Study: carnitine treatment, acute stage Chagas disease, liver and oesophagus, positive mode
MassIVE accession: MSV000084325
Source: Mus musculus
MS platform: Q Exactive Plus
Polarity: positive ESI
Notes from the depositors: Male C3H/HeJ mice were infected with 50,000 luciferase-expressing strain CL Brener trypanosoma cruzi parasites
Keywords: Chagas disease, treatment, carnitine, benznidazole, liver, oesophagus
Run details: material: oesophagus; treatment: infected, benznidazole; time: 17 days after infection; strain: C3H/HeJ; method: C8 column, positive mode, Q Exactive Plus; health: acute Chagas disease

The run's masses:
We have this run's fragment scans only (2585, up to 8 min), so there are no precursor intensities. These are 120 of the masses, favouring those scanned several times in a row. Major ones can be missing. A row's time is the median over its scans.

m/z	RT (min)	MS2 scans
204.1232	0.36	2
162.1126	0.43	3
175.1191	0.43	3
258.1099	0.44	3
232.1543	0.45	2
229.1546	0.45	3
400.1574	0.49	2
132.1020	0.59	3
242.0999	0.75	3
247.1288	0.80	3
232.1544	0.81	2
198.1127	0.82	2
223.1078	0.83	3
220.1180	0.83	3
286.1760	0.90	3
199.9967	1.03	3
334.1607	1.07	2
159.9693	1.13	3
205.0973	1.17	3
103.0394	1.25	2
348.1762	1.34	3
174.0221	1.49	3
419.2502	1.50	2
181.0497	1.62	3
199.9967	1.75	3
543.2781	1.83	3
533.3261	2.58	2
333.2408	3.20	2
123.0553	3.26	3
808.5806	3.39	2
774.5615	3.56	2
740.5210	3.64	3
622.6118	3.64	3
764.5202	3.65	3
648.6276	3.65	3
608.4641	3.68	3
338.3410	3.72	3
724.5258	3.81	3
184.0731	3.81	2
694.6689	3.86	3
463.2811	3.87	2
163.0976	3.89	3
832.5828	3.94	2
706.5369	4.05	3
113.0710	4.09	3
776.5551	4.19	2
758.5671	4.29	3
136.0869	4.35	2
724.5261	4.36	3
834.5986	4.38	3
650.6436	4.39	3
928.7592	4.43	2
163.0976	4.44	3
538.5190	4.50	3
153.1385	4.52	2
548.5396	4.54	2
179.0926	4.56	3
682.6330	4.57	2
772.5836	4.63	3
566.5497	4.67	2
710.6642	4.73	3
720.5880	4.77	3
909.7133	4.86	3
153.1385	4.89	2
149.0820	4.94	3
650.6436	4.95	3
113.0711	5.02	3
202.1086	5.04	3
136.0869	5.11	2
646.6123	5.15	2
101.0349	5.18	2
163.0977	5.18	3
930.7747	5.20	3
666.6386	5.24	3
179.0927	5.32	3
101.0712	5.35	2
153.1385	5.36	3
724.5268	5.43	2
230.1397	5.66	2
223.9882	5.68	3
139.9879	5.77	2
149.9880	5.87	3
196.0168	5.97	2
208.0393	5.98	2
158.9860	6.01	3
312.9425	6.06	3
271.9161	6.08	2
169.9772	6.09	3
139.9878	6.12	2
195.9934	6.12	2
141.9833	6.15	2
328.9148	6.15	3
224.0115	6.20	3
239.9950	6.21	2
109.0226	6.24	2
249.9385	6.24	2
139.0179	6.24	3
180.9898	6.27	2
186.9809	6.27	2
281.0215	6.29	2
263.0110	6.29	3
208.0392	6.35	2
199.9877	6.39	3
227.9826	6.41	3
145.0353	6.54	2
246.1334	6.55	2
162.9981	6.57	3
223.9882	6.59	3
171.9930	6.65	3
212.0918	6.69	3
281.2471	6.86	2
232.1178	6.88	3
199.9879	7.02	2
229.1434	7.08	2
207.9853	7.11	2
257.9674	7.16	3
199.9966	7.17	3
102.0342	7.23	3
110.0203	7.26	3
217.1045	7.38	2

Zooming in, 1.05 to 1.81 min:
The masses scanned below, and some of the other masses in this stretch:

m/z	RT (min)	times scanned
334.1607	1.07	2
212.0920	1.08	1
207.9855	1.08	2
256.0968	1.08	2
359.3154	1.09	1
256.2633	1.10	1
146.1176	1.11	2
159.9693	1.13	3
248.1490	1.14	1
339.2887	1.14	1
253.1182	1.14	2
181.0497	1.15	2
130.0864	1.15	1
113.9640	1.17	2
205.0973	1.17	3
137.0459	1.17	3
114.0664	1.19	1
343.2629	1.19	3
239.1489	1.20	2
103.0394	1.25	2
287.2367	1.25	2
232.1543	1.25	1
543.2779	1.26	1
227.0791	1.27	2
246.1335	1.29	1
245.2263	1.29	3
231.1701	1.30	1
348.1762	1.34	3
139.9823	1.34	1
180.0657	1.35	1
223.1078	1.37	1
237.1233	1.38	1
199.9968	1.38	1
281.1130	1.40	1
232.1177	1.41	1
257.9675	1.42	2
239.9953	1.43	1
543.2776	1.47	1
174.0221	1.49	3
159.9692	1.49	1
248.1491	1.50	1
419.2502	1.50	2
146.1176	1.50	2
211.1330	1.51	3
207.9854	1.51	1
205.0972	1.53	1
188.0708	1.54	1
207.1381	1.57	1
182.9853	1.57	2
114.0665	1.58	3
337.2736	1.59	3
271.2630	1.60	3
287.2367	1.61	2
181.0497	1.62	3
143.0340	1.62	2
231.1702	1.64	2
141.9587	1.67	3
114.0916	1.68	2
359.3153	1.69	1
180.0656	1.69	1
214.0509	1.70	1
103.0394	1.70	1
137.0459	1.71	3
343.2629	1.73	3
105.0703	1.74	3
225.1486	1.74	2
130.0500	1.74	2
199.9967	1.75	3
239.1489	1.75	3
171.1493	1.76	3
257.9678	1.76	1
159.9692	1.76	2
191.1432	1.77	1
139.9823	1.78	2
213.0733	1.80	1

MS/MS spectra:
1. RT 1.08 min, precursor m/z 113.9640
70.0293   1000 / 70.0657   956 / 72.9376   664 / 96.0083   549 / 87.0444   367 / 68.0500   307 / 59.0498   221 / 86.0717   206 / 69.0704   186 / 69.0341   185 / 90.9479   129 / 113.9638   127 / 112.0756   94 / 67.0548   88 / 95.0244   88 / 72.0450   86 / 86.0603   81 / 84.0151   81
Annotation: Probably not a sample metabolite as such: iron adduct ion, FeC2H4NO+. This scan alone may not settle the call. Estimated probability 0.93.

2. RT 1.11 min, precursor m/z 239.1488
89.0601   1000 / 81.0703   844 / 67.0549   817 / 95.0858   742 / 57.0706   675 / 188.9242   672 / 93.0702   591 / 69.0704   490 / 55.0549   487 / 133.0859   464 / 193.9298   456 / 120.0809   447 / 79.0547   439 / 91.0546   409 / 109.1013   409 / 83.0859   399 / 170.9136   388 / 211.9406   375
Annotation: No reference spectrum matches. No formula scored well. By mass alone: 133.0859 C6H13O3+, 120.0809 C8H10N+, 89.0601 C4H9O2+, 79.0547 C6H7+, 69.0704 C5H9+, 67.0549 C5H7+, 57.0706 C4H9+, 55.0549 C4H7+.

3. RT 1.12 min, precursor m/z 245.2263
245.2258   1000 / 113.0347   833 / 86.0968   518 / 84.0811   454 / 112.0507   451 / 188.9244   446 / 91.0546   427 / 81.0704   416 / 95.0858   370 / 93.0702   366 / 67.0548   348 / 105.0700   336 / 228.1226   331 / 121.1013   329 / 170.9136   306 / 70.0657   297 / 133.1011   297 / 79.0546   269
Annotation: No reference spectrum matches. No formula scored well. By mass alone: 133.1011 C10H13+, 121.1013 C9H13+, 105.0700 C8H9+, 95.0858 C7H11+, 93.0702 C7H9+, 91.0546 C7H7+, 81.0704 C6H9+, 79.0546 C6H7+, 67.0548 C5H7+.

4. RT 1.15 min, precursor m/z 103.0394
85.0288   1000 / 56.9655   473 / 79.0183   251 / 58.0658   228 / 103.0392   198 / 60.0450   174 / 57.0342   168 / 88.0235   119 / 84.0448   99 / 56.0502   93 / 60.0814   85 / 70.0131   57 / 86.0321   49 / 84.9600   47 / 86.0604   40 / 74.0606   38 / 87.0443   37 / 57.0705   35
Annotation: Likely formula C4H6O3 ([M+H]+, ion C4H7O3+).

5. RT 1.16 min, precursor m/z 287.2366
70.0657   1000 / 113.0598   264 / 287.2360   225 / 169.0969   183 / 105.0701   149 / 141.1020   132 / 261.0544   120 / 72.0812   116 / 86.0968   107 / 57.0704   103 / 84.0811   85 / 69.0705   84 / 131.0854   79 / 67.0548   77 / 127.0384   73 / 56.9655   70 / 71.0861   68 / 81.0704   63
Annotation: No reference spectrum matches. No formula scored well. By mass alone: 131.0854 C10H11+, 105.0701 C8H9+, 86.0968 C5H12N+, 84.0811 C5H10N+, 81.0704 C6H9+, 72.0812 C4H10N+, 71.0861 C5H11+, 70.0657 C4H8N+, 69.0705 C5H9+, 67.0548 C5H7+, 57.0704 C4H9+.

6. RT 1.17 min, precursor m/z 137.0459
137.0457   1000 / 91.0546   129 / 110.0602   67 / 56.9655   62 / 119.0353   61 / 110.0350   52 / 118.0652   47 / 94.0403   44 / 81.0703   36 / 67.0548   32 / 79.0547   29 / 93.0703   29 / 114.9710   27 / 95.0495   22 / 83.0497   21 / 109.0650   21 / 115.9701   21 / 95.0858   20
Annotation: Likely formula C5H4N4O ([M+H]+, ion C5H5N4O+).

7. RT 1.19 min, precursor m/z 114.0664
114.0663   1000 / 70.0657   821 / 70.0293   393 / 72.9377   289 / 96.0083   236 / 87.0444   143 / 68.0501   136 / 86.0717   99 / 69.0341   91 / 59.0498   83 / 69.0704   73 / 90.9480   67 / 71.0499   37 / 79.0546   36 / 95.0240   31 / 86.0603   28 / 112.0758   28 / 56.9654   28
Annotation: Tentative composition C4H8N3O+.

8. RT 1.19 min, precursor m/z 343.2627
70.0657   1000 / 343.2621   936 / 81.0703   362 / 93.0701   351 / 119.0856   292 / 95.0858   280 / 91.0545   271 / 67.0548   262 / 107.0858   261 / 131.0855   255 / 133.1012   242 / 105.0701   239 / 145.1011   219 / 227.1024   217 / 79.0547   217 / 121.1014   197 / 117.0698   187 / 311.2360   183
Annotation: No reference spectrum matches. No formula scored well. By mass alone: 145.1011 C11H13+, 133.1012 C10H13+, 131.0855 C10H11+, 121.1014 C9H13+, 119.0856 C9H11+, 117.0698 C9H9+, 107.0858 C8H11+, 105.0701 C8H9+, 95.0858 C7H11+, 93.0701 C7H9+, 91.0545 C7H7+, 81.0703 C6H9+, 79.0547 C6H7+, 70.0657 C4H8N+, 67.0548 C5H7+.

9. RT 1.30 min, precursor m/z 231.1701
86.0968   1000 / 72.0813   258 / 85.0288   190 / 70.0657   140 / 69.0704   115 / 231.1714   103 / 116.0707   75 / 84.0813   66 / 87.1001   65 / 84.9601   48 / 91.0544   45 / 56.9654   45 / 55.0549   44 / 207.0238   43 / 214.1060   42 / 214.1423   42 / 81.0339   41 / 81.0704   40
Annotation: Likely formula C11H22N2O3 ([M+H]+, ion C11H23N2O3+). Estimated probability 0.93. Class: Carboxylic acids and derivatives.
Annotated peaks:
  231.1714 precursor
  116.0707 C5H10NO2+
  91.0544 C7H7+
  86.0968 C5H12N+
  85.0288 C4H5O2+
  84.0813 C5H10N+
  81.0704 C6H9+
  81.0339 C5H5O+
  72.0813 C4H10N+
  70.0657 C4H8N+
  69.0704 C5H9+
  55.0549 C4H7+

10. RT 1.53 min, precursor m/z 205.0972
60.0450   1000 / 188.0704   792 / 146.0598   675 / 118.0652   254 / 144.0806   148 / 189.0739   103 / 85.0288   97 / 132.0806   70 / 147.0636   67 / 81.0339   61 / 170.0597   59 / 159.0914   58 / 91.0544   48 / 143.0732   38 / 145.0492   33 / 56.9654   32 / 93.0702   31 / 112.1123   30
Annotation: [M+H]+ of C11H12N2O2; a weak lead is Tryptophan, NC(Cc1c[nH]c2ccccc12)C(=O)O or something close to it. Estimated probability 0.65. Class: Indoles and derivatives.
Annotated peaks:
  188.0704 C11H10NO2+ (loss of NH3)
  170.0597 C11H8NO+ (loss of H2O + NH3)
  159.0914 C10H11N2+ (loss of CH2O2)
  146.0598 C9H8NO+ (loss of C2H5NO)
  144.0806 C10H10N+ (loss of CH3NO2)
  132.0806 C9H10N+ (loss of C2H3NO2)
  118.0652 C8H8N+ (loss of C3H5NO2)
  91.0544 C7H7+
  85.0288 C4H5O2+
  81.0339 C5H5O+
  60.0450 C2H6NO+
Chance of each structure for C11H12N2O2 [M+H]+:
  0.32 Tryptophan, NC(Cc1c[nH]c2ccccc12)C(=O)O
  0.68 not listed

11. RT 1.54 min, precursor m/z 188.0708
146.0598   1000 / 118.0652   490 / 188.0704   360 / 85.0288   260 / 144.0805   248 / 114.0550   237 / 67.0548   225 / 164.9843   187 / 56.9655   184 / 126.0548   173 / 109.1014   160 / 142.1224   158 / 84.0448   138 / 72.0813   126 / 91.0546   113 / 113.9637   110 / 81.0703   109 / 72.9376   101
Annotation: Comes out with scan 10, and the two masses fit one molecule, C11H12N2O2, as [M+H]+ there and [M+H-NH3]+ here. So this ion is probably C11H10NO2+.
Annotated peaks:
  188.0704 precursor
  146.0598 C9H8NO+ (loss of C2H2O)
  144.0805 C10H10N+ (loss of CO2)
  118.0652 C8H8N+ (loss of C3H2O2)
  91.0546 C7H7+ (loss of C4H3NO2)
  85.0288 C4H5O2+
  84.0448 C4H6NO+
  67.0548 C5H7+

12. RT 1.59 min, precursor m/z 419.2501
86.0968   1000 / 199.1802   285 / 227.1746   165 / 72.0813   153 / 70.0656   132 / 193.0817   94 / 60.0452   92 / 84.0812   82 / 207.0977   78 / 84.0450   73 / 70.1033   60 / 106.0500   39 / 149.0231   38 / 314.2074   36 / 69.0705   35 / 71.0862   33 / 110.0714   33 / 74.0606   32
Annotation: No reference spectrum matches. Tentative formulas, best first: C18H35N4O7+, score 0.25. By mass alone: 86.0968 C5H12N+, 84.0812 C5H10N+, 84.0450 C4H6NO+, 72.0813 C4H10N+, 70.0656 C4H8N+, 60.0452 C2H6NO+.

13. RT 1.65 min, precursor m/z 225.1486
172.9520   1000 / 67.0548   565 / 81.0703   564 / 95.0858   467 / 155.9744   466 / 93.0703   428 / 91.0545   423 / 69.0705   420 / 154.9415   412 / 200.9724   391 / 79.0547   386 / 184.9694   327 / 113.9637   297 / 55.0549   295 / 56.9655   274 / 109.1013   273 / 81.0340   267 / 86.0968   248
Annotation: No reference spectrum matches. No formula scored well. By mass alone: 109.1013 C8H13+, 95.0858 C7H11+, 93.0703 C7H9+, 91.0545 C7H7+, 86.0968 C5H12N+, 81.0703 C6H9+, 81.0340 C5H5O+, 79.0547 C6H7+, 69.0705 C5H9+, 67.0548 C5H7+, 55.0549 C4H7+.

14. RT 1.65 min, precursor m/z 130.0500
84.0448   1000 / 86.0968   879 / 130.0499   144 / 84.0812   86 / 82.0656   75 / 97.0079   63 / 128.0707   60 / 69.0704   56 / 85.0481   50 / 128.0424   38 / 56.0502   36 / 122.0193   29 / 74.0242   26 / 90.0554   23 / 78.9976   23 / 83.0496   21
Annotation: Likely Pyroglutamic acid, O=C1CCC(C(=O)O)N1 or a close isomer (C5H7NO3, [M+H]+). Estimated probability 0.77. Class: Carboxylic acids and derivatives.
Annotated peaks:
  130.0499 precursor
  84.0448 C4H6NO+ (loss of CH2O2)
Chance of each structure for C5H7NO3 [M+H]+:
  0.38 Pyroglutamic acid, O=C1CCC(C(=O)O)N1
  0.03 4-hydroxy-2,3-dihydro-1H-pyrrole-2-carboxylic acid, O=C(O)C1CC(O)=CN1
  0.59 not listed

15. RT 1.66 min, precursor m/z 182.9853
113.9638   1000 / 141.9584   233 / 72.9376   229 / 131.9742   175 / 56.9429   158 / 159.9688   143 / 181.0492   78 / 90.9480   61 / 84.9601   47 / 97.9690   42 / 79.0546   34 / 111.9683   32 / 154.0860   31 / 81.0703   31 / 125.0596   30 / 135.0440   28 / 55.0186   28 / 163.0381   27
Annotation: Probably not a sample metabolite as such: iron adduct ion, FeC5H7N2O2+. Estimated probability 0.76.

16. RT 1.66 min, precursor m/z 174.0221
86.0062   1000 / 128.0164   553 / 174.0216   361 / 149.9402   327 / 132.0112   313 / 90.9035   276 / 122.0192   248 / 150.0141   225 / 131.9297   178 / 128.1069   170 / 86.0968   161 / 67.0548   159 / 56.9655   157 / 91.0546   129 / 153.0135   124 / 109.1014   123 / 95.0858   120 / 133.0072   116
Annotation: Tentative composition C6H8NO3S+. This scan alone may not settle the call.

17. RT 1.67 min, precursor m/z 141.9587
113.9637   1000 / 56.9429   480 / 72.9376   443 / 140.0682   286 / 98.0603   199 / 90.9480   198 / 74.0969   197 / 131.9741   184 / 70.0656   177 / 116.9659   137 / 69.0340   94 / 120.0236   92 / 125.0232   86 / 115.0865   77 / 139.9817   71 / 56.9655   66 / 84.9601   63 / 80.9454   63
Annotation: Probably not a sample metabolite as such: iron adduct ion, FeC3H4NO2+. Estimated probability 0.97.

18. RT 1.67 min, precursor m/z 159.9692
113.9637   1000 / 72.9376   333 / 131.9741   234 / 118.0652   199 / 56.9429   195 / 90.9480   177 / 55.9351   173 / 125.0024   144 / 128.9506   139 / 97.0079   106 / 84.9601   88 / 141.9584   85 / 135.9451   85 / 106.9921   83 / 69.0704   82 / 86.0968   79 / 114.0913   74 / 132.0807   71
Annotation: Probably not a sample metabolite as such: iron adduct ion, FeC3H6NO3+. Estimated probability 0.97.

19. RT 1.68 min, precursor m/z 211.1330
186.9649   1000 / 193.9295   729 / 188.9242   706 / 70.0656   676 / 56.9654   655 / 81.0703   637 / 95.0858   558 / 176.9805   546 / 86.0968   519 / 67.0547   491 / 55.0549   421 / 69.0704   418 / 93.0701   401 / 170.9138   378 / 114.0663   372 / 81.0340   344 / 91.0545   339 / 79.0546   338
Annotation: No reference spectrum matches. No formula scored well. By mass alone: 95.0858 C7H11+, 93.0701 C7H9+, 91.0545 C7H7+, 86.0968 C5H12N+, 81.0703 C6H9+, 81.0340 C5H5O+, 79.0546 C6H7+, 69.0704 C5H9+, 67.0547 C5H7+, 55.0549 C4H7+.

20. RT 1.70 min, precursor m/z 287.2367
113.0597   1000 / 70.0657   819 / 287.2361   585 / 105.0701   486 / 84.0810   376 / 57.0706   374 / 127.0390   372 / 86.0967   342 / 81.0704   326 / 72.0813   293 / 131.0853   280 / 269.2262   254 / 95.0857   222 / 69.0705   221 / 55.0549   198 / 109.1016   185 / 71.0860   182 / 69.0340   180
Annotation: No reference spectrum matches. No formula scored well. Precursor loses H2O to 269.2262. By mass alone: 131.0853 C10H11+, 109.1016 C8H13+, 105.0701 C8H9+, 95.0857 C7H11+, 86.0967 C5H12N+, 84.0810 C5H10N+, 81.0704 C6H9+, 72.0813 C4H10N+, 71.0860 C5H11+, 70.0657 C4H8N+, 69.0705 C5H9+, 69.0340 C4H5O+, 57.0706 C4H9+, 55.0549 C4H7+.

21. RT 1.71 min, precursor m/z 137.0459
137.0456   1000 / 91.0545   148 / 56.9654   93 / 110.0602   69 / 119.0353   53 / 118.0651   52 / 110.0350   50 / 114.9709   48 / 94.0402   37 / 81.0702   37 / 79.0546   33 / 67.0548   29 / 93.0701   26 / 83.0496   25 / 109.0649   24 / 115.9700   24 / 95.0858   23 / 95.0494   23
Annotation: Likely formula C5H4N4O ([M+H]+, ion C5H5N4O+).

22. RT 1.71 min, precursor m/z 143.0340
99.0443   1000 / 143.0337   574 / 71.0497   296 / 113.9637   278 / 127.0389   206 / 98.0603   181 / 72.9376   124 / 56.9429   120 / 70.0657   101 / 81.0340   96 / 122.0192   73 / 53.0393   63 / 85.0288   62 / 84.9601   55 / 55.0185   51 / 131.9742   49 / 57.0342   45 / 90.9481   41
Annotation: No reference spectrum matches. No formula scored well. Precursor loses CO2 to 99.0443. By mass alone: 127.0389 C6H7O3+, 99.0443 C5H7O2+, 85.0288 C4H5O2+, 81.0340 C5H5O+, 71.0497 C4H7O+, 55.0185 C3H3O+, 53.0393 C4H5+.

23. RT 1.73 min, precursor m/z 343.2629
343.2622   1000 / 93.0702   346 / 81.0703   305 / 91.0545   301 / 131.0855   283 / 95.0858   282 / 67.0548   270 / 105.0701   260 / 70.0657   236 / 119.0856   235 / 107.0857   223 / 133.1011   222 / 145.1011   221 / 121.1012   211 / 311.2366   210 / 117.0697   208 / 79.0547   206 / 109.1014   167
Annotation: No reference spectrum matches. No formula scored well. By mass alone: 145.1011 C11H13+, 133.1011 C10H13+, 131.0855 C10H11+, 121.1012 C9H13+, 119.0856 C9H11+, 117.0697 C9H9+, 109.1014 C8H13+, 107.0857 C8H11+, 105.0701 C8H9+, 95.0858 C7H11+, 93.0702 C7H9+, 91.0545 C7H7+, 81.0703 C6H9+, 79.0547 C6H7+, 70.0657 C4H8N+, 67.0548 C5H7+.

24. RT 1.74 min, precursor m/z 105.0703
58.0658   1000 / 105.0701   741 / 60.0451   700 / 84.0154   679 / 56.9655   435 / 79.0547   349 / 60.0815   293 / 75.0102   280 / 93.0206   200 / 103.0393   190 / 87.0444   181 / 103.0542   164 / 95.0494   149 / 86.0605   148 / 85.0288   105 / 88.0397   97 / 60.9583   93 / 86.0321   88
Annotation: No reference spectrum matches. No formula scored well. By mass alone: 103.0542 C8H7+, 79.0547 C6H7+.

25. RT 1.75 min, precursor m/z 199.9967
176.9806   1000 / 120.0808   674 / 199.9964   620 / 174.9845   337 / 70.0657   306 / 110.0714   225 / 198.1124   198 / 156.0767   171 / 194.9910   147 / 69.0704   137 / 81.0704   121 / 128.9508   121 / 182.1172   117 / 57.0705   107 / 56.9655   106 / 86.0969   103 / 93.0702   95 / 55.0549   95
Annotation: Probably not a sample metabolite as such: iron adduct ion, FeC2H9N4O2Na+. This scan alone may not settle the call. Estimated probability 0.91.

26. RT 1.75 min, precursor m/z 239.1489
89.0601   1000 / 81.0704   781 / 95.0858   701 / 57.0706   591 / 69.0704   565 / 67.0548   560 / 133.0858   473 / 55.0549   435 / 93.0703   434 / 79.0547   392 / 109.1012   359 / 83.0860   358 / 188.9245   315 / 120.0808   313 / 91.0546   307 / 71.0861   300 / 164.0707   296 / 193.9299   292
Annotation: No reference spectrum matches. No formula scored well. By mass alone: 120.0808 C8H10N+, 89.0601 C4H9O2+, 71.0861 C5H11+, 69.0704 C5H9+, 67.0548 C5H7+, 57.0706 C4H9+, 55.0549 C4H7+.

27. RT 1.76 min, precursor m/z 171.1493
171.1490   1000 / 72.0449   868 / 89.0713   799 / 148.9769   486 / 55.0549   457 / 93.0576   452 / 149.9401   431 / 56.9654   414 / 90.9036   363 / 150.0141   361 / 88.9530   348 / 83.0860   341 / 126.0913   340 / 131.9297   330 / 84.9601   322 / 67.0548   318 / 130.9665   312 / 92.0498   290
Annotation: Tentative composition C9H19N2O+. Estimated probability 0.54.
Annotated peaks:
  171.1490 precursor
  126.0913 C7H12NO+ (loss of C2H7N)
  93.0576 C6H7N+•
  92.0498 C6H6N+
  89.0713 C3H9N2O+ (loss of C6H10)
  83.0860 C6H11+ (loss of C3H8N2O)
  72.0449 C3H6NO+ (loss of C6H13N)
  67.0548 C5H7+
  55.0549 C4H7+

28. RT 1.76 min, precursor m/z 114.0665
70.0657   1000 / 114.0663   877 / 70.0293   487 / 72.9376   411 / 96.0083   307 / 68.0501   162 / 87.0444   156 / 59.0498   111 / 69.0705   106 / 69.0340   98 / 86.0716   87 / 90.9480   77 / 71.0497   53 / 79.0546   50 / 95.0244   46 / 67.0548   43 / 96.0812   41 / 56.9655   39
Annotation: Tentative composition C4H8N3O+.

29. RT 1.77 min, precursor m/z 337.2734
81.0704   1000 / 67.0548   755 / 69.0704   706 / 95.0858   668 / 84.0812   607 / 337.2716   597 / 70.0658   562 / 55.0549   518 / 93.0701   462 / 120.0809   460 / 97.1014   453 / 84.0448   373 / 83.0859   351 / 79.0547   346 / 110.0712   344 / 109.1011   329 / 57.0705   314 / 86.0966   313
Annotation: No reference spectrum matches. No formula scored well. By mass alone: 120.0809 C8H10N+, 110.0712 C5H8N3+, 109.1011 C8H13+, 97.1014 C7H13+, 95.0858 C7H11+, 93.0701 C7H9+, 86.0966 C5H12N+, 84.0812 C5H10N+, 84.0448 C4H6NO+, 83.0859 C6H11+, 81.0704 C6H9+, 79.0547 C6H7+, 70.0658 C4H8N+, 69.0704 C5H9+, 67.0548 C5H7+, 57.0705 C4H9+, 55.0549 C4H7+.

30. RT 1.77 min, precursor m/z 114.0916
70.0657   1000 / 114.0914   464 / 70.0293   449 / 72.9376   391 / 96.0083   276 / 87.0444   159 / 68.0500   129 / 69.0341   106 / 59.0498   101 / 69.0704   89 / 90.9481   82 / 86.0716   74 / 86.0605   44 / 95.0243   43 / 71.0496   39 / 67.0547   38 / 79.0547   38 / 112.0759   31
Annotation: Likely formula C6H11NO ([M+H]+, ion C6H12NO+). Estimated probability 0.87.
Annotated peaks:
  114.0914 precursor
  86.0605 C4H8NO+ (loss of C2H4)
  70.0657 C4H8N+ (loss of C2H4O)
  70.0293 C3H4NO+ (loss of C3H8)
  69.0704 C5H9+ (loss of CH3NO)
  69.0341 C4H5O+ (loss of C2H7N)
  68.0500 C4H6N+ (loss of C2H6O)
  59.0498 C3H7O+ (loss of C3H5N)
Chance of each structure:
  0.07 Aminocaproic acid, NCCCCCC(=O)O as [M+H-H2O]+
  0.04 2,4,5-trimethyl-2,5-dihydro-1,3-oxazole, CC1=NC(C)OC1C as [M+H]+
  0.03 2-[[(1E)-buta-1,3-dienyl]amino]ethanol, C=CC=CNCCO as [M+H]+
  0.86 not listed

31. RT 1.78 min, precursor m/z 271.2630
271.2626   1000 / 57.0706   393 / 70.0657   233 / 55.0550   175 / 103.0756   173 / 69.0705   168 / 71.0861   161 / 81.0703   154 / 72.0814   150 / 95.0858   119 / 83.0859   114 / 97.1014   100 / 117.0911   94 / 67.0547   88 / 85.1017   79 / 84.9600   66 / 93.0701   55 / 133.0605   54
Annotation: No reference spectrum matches. No formula scored well. By mass alone: 117.0911 C6H13O2+, 103.0756 C5H11O2+, 97.1014 C7H13+, 85.1017 C6H13+, 83.0859 C6H11+, 71.0861 C5H11+, 70.0657 C4H8N+, 69.0705 C5H9+, 67.0547 C5H7+, 57.0706 C4H9+, 55.0550 C4H7+.

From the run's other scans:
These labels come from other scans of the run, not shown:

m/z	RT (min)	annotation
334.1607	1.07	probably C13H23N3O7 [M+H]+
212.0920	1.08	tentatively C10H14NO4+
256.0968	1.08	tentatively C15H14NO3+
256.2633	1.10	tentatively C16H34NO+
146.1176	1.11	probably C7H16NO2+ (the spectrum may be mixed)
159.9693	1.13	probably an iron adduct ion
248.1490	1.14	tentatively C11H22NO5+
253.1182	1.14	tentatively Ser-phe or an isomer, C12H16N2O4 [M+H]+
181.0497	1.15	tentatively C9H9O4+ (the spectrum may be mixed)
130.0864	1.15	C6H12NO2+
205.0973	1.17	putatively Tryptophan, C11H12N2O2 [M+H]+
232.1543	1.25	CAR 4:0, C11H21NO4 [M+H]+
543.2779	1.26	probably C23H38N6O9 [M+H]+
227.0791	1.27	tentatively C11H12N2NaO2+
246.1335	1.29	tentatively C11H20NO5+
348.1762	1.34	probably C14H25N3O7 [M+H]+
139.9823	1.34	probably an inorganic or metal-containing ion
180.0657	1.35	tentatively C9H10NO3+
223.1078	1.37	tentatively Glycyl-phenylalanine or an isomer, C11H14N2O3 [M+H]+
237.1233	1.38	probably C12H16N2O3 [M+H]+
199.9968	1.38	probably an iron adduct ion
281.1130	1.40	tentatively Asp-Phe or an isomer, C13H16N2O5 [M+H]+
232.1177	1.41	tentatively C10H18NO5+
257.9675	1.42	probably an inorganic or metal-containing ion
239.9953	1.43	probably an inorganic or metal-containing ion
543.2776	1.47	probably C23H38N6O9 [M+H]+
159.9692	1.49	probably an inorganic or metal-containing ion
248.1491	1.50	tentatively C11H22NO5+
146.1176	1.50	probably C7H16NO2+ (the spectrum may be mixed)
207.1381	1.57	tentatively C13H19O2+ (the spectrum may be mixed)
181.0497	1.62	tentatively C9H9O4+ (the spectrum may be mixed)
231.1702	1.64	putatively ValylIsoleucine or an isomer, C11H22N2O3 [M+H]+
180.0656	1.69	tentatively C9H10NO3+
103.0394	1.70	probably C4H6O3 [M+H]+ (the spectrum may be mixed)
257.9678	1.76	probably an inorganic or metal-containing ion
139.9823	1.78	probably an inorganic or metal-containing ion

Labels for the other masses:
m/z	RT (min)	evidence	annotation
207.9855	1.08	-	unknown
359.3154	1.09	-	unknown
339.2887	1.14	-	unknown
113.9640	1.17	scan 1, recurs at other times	probably an iron adduct ion (perhaps background, or a peak's tail)
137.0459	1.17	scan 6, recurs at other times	probably C5H4N4O [M+H]+ (perhaps background, or a peak's tail)
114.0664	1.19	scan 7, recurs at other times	tentatively C4H8N3O+ (perhaps background, or a peak's tail)
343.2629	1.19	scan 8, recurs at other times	unknown (perhaps background, or a peak's tail)
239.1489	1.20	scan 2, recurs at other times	unknown (perhaps background, or a peak's tail)
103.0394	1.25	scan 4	probably C4H6O3 [M+H]+
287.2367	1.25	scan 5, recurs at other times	unknown (perhaps background, or a peak's tail)
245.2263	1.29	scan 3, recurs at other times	unknown (perhaps background, or a peak's tail)
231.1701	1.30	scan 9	probably C11H22N2O3 [M+H]+
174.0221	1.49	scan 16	tentatively C6H8NO3S+
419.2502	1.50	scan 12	unknown
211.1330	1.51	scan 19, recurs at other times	unknown (perhaps background, or a peak's tail)
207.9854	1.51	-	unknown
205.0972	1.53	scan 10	tentatively Tryptophan or an isomer, C11H12N2O2 [M+H]+
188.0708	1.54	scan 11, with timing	probably [M+H-NH3]+ of the molecule that gives 205.0972 (tentatively Tryptophan or an isomer)
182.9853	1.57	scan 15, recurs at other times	probably an iron adduct ion (perhaps background, or a peak's tail)
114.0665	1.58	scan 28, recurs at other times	tentatively C4H8N3O+ (perhaps background, or a peak's tail)
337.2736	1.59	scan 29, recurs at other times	unknown (perhaps background, or a peak's tail)
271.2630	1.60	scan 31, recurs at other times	unknown (perhaps background, or a peak's tail)
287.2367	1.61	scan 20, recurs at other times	unknown (perhaps background, or a peak's tail)
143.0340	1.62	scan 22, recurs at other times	unknown (perhaps background, or a peak's tail)
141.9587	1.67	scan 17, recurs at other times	probably an iron adduct ion (perhaps background, or a peak's tail)
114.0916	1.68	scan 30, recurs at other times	probably C6H11NO [M+H]+ (perhaps background, or a peak's tail)
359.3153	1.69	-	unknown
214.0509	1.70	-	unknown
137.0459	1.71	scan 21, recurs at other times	probably C5H4N4O [M+H]+ (perhaps background, or a peak's tail)
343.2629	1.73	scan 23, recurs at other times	unknown (perhaps background, or a peak's tail)
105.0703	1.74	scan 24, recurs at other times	unknown (perhaps background, or a peak's tail)
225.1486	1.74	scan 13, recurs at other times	unknown (perhaps background, or a peak's tail)
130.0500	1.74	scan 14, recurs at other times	likely Pyroglutamic acid or an isomer, C5H7NO3 [M+H]+ (perhaps background, or a peak's tail)
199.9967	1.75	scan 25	probably an iron adduct ion
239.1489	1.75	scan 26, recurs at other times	unknown (perhaps background, or a peak's tail)
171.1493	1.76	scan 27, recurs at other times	tentatively C9H19N2O+ (perhaps background, or a peak's tail)
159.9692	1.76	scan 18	probably an iron adduct ion
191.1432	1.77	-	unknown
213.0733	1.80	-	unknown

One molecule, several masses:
- At 1.53 min, 2 masses probably come from one molecule, tentatively Tryptophan or an isomer (C11H12N2O2): 205.0972 [M+H]+ and 188.0708 [M+H-NH3]+.